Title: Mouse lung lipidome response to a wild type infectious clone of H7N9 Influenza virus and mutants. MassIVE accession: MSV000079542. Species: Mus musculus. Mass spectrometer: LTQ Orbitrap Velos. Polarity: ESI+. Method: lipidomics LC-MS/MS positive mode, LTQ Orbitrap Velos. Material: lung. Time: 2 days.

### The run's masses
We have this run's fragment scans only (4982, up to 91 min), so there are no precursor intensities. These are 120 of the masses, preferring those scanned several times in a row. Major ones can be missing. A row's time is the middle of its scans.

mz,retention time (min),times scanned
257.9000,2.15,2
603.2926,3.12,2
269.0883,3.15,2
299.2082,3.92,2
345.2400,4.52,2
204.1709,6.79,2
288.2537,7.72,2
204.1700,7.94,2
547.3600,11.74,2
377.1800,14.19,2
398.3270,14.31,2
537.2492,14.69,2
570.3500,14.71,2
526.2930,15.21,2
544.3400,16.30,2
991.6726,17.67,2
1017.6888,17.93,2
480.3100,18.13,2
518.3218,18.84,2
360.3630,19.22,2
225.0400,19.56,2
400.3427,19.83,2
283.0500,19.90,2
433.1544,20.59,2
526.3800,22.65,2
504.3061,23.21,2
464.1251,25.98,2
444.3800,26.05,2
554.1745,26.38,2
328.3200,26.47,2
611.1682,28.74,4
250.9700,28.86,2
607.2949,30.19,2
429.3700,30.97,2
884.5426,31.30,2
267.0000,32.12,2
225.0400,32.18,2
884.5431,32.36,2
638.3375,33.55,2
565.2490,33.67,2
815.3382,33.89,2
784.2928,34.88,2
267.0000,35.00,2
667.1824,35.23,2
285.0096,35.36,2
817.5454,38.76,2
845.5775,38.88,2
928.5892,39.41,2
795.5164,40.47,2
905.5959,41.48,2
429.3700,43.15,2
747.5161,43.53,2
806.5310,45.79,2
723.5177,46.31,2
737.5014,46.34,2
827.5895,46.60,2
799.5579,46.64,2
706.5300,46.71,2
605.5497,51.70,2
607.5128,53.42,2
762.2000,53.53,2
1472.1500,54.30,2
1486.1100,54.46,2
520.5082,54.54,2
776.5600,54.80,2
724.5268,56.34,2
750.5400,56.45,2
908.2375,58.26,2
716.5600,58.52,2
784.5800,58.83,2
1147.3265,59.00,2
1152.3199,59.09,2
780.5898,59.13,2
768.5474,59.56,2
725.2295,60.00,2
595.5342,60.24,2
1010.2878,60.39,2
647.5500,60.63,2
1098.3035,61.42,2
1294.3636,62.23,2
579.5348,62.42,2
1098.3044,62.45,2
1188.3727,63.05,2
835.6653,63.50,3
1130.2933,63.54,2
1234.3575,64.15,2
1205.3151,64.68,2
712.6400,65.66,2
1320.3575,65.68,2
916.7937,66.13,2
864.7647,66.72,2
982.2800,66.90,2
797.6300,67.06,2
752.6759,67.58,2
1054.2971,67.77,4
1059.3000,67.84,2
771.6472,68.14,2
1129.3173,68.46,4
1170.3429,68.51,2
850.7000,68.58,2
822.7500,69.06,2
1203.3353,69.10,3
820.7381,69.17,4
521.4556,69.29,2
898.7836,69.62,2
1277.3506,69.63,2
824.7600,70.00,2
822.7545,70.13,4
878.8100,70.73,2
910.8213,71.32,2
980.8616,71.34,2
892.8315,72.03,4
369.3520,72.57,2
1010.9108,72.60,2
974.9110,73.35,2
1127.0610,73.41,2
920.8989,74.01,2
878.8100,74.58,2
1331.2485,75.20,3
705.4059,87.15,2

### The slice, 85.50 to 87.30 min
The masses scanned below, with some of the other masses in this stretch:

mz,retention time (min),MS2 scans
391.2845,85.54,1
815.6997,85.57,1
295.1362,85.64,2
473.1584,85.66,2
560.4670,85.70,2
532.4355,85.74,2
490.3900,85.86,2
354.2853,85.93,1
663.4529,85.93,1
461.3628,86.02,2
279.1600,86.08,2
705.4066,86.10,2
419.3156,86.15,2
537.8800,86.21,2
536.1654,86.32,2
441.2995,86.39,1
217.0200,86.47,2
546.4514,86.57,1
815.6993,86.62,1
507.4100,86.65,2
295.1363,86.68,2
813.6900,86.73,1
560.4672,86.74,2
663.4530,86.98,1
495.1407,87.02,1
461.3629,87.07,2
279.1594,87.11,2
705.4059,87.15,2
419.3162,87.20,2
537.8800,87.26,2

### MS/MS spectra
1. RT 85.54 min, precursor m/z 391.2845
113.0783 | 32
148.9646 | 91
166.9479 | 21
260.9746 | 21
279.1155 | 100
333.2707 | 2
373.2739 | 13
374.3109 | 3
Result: Best ion formula, uncertain: C24H39O4+. Some main peaks are unassigned, so the spectrum may be mixed.

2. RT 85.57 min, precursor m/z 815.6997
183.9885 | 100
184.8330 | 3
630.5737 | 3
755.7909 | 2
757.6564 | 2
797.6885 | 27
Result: Best ion formula, uncertain: C47H96N2O6P+.

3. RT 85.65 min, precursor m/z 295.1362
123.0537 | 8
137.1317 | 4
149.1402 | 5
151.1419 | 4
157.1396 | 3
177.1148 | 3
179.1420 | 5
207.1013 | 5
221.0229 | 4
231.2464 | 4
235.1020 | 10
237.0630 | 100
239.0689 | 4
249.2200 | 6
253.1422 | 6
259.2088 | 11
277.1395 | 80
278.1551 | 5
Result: Likely siloxane background ion. A better scan would help confirm this.

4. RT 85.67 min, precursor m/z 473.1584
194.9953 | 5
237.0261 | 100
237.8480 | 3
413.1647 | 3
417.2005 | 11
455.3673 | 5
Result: No confident match or formula.

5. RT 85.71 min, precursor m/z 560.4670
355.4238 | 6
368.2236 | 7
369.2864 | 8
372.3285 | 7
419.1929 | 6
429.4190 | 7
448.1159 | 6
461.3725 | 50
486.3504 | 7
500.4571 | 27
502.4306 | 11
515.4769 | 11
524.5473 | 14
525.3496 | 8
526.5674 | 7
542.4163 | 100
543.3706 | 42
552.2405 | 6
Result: Best ion formula, uncertain: C35H62NO4+. A better scan would help confirm this. Some main peaks are unassigned, so the spectrum may be mixed.

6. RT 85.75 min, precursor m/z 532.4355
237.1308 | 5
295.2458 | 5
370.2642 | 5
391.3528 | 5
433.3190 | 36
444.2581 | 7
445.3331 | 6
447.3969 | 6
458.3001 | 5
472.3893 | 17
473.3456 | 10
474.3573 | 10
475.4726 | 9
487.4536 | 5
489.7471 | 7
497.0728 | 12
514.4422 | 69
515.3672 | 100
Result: Best ion formula, uncertain: C33H58NO4+. A better scan would help confirm this.

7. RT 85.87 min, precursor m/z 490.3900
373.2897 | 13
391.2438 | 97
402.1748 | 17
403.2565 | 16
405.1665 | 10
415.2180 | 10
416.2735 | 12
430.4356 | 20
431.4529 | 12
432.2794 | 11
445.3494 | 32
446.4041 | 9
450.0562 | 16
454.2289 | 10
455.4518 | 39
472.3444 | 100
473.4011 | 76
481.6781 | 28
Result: Best ion formula, uncertain: C30H52NO4+. Some main peaks are unassigned, so the spectrum may be mixed.

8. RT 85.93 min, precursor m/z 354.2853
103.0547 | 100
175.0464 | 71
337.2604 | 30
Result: Losses from the precursor: NH3 to 337.2604. By mass alone: 103.0547 C8H7+.

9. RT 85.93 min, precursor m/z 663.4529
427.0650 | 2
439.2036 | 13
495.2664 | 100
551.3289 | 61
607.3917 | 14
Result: [M+H]+ of C42H63O4P, probably Tris(2,4-di-tert-butylphenyl)phosphate, CC(C)(C)c1ccc(OP(=O)(Oc2ccc(C(C)(C)C)cc2C(C)(C)C)Oc2ccc(C(C)(C)C)cc2C(C)(C)C)c(C(C)(C)C)c1. Class: Organic phosphoric acids and derivatives.
Ranked candidates for C42H63O4P [M+H]+:
  Tris(2,4-di-tert-butylphenyl)phosphate, CC(C)(C)c1ccc(OP(=O)(Oc2ccc(C(C)(C)C)cc2C(C)(C)C)Oc2ccc(C(C)(C)C)cc2C(C)(C)C)c(C(C)(C)C)c1 0.80
  tris(3,5-ditert-butylphenyl) phosphate, CC(C)(C)c1cc(OP(=O)(Oc2cc(C(C)(C)C)cc(C(C)(C)C)c2)Oc2cc(C(C)(C)C)cc(C(C)(C)C)c2)cc(C(C)(C)C)c1 0.04
  none of these 0.16
Peaks:
  439.2036 C26H32O4P+
  495.2664 C30H40O4P+
  551.3289 C34H48O4P+
  607.3917 C38H56O4P+ (C4H8 lost)

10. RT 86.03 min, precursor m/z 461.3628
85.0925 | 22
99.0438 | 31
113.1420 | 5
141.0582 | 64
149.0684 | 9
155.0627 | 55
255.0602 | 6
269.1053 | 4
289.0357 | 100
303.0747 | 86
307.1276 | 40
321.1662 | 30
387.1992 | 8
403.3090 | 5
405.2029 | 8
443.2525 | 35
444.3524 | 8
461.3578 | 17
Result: The ion is C29H49O4+. A better scan would help confirm this. Some main peaks are unassigned, so the spectrum may be mixed.

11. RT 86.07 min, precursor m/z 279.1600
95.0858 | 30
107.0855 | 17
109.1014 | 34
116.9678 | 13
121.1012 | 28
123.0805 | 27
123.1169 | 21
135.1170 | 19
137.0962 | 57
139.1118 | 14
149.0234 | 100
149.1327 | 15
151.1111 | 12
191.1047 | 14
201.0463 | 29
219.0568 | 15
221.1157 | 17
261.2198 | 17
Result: Ion C16H23O4+, likely [M+H]+ of C16H22O4; structure open. Class: Benzene and substituted derivatives.
Ranked candidates for C16H22O4 [M+H]+:
  Dibutyl phthalate, CCCCOC(=O)c1ccccc1C(=O)OCCCC 0.09
  Diisobutyl phthalate, CC(C)COC(=O)c1ccccc1C(=O)OCC(C)C 0.03
  none of these 0.88
Peaks:
  95.0858 C7H11+
  107.0855 C8H11+
  109.1014 C8H13+
  121.1012 C9H13+
  123.0805 C8H11O+
  123.1169 C9H15+
  135.1170 C10H15+
  137.0962 C9H13O+
  139.1118 C9H15O+
  149.0234 C8H5O3+
  149.1327 C11H17+
  151.1111 C10H15O+

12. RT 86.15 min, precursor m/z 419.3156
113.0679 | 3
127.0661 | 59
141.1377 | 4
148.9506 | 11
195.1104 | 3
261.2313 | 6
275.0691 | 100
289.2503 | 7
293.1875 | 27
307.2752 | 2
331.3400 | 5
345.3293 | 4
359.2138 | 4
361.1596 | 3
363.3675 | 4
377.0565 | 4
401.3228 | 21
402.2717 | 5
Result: Best ion formula, uncertain: C26H43O4+. A better scan would help confirm this. Some main peaks are unassigned, so the spectrum may be mixed.

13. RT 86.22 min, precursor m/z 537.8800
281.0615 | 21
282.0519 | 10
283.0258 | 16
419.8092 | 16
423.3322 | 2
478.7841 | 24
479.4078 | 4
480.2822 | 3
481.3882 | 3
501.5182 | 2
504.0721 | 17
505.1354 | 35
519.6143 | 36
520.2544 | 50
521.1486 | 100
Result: Likely inorganic or metal-containing ion. A better scan would help confirm this.

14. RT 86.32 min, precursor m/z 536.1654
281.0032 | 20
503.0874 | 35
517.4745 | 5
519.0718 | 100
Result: Likely siloxane background ion. A better scan would help confirm this.

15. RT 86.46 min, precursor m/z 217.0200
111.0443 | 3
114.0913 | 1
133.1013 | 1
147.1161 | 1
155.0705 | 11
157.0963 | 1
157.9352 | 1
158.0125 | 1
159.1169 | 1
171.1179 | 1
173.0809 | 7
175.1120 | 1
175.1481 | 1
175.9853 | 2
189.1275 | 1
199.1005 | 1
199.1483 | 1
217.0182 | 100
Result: Unassigned.

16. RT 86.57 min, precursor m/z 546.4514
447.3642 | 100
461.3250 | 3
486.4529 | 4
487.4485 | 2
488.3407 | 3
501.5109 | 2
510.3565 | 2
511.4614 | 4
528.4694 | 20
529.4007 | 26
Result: Best ion formula, uncertain: C34H60NO4+. A better scan would help confirm this.
Peaks:
  447.3642 C32H47O+

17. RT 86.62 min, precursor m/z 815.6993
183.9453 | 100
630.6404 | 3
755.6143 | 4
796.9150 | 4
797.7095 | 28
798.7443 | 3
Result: Best ion formula, uncertain: C47H96N2O6P+. Some main peaks are unassigned, so the spectrum may be mixed.

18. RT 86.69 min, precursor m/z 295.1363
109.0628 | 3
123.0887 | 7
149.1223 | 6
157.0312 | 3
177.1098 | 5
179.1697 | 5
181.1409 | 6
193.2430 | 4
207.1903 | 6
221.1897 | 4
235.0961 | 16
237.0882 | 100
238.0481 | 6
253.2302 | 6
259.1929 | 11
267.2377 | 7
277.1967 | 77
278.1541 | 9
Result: Likely siloxane background ion. A better scan would help confirm this.

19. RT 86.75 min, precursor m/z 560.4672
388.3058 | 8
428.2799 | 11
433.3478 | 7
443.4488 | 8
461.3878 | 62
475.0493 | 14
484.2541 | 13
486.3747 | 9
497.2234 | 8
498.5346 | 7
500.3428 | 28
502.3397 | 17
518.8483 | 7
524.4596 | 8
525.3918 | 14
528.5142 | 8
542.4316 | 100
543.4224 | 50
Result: Best ion formula, uncertain: C35H62NO4+. A better scan would help confirm this.
Peaks:
  461.3878 C29H51NO3+•
  542.4316 C35H58O4+•

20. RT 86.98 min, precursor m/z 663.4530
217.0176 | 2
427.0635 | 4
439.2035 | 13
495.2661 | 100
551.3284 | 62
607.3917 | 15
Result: [M+H]+ of C42H63O4P, probably Tris(2,4-di-tert-butylphenyl)phosphate, CC(C)(C)c1ccc(OP(=O)(Oc2ccc(C(C)(C)C)cc2C(C)(C)C)Oc2ccc(C(C)(C)C)cc2C(C)(C)C)c(C(C)(C)C)c1. Class: Organic phosphoric acids and derivatives.
Ranked candidates for C42H63O4P [M+H]+:
  Tris(2,4-di-tert-butylphenyl)phosphate, CC(C)(C)c1ccc(OP(=O)(Oc2ccc(C(C)(C)C)cc2C(C)(C)C)Oc2ccc(C(C)(C)C)cc2C(C)(C)C)c(C(C)(C)C)c1 0.80
  tris(3,5-ditert-butylphenyl) phosphate, CC(C)(C)c1cc(OP(=O)(Oc2cc(C(C)(C)C)cc(C(C)(C)C)c2)Oc2cc(C(C)(C)C)cc(C(C)(C)C)c2)cc(C(C)(C)C)c1 0.04
  none of these 0.16
Peaks:
  439.2035 C26H32O4P+
  495.2661 C30H40O4P+
  551.3284 C34H48O4P+
  607.3917 C38H56O4P+ (C4H8 lost)

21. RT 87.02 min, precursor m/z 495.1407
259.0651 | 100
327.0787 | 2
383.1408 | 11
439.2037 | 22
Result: Tentative formulas, best first: C20H28N2NaO9S+ 0.11.

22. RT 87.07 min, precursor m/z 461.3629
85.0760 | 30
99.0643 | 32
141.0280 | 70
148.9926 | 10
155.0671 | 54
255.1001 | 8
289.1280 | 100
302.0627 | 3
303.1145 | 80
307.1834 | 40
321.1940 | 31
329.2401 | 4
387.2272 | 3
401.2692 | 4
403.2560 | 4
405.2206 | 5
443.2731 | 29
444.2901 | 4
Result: The ion is C29H49O4+. A better scan would help confirm this. Some main peaks are unassigned, so the spectrum may be mixed.

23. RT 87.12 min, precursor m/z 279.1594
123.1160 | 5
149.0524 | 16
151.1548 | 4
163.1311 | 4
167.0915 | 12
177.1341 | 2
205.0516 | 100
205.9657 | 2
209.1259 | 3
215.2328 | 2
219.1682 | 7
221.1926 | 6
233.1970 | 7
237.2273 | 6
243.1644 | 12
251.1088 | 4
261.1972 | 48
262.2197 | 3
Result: The ion is C16H23O4+. A better scan would help confirm this. Some main peaks are unassigned, so the spectrum may be mixed.

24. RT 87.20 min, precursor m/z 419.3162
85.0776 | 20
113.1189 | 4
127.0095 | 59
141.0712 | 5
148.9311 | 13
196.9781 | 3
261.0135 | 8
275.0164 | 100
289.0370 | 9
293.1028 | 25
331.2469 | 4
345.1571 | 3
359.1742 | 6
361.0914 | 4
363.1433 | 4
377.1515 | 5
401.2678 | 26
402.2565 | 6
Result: Best ion formula, uncertain: C26H43O4+. A better scan would help confirm this. Some main peaks are unassigned, so the spectrum may be mixed.

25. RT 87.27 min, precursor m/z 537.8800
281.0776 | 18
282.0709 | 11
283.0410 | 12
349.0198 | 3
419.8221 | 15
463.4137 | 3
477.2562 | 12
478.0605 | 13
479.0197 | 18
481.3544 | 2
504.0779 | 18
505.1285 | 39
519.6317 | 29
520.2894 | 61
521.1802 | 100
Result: Likely inorganic or metal-containing ion. A better scan would help confirm this.

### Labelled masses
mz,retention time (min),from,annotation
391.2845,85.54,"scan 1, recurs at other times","tentatively C24H39O4+ (the spectrum may be mixed) (perhaps background, or a peak's tail)"
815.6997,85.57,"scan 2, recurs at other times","tentatively C47H96N2O6P+ (perhaps background, or a peak's tail)"
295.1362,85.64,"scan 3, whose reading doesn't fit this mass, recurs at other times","unknown (perhaps background, or a peak's tail)"
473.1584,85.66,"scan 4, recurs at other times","unknown (perhaps background, or a peak's tail)"
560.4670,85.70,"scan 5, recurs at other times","tentatively C35H62NO4+ (the spectrum may be mixed) (perhaps background, or a peak's tail)"
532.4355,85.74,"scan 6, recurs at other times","tentatively C33H58NO4+ (perhaps background, or a peak's tail)"
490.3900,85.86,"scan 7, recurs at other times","tentatively C30H52NO4+ (the spectrum may be mixed) (perhaps background, or a peak's tail)"
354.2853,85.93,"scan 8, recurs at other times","unknown (perhaps background, or a peak's tail)"
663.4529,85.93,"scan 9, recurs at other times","likely Tris(2,4-di-tert-butylphenyl)phosphate, C42H63O4P [M+H]+, usually a lab contaminant (perhaps background, or a peak's tail)"
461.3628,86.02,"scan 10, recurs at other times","probably C29H49O4+ (the spectrum may be mixed) (perhaps background, or a peak's tail)"
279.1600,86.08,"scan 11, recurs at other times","probably C16H22O4 [M+H]+ (perhaps background, or a peak's tail)"
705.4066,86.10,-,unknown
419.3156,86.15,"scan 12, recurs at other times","tentatively C26H43O4+ (the spectrum may be mixed) (perhaps background, or a peak's tail)"
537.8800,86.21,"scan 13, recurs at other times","probably an inorganic or metal-containing ion (perhaps background, or a peak's tail)"
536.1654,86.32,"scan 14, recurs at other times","probably a siloxane background ion (perhaps background, or a peak's tail)"
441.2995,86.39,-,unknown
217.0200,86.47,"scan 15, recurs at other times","unknown (perhaps background, or a peak's tail)"
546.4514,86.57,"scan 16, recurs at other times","tentatively C34H60NO4+ (perhaps background, or a peak's tail)"
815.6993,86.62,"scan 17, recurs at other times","tentatively C47H96N2O6P+ (the spectrum may be mixed) (perhaps background, or a peak's tail)"
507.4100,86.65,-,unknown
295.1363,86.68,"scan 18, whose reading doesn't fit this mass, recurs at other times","unknown (perhaps background, or a peak's tail)"
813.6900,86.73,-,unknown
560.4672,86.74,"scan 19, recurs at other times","tentatively C35H62NO4+ (perhaps background, or a peak's tail)"
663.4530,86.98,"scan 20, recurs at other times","likely Tris(2,4-di-tert-butylphenyl)phosphate, C42H63O4P [M+H]+, usually a lab contaminant (perhaps background, or a peak's tail)"
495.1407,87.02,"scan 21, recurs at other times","unknown (perhaps background, or a peak's tail)"
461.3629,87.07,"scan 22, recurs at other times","probably C29H49O4+ (the spectrum may be mixed) (perhaps background, or a peak's tail)"
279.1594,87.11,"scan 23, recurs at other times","probably C16H23O4+ (the spectrum may be mixed) (perhaps background, or a peak's tail)"
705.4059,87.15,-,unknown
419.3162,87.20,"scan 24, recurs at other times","tentatively C26H43O4+ (the spectrum may be mixed) (perhaps background, or a peak's tail)"
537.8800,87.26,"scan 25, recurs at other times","probably an inorganic or metal-containing ion (perhaps background, or a peak's tail)"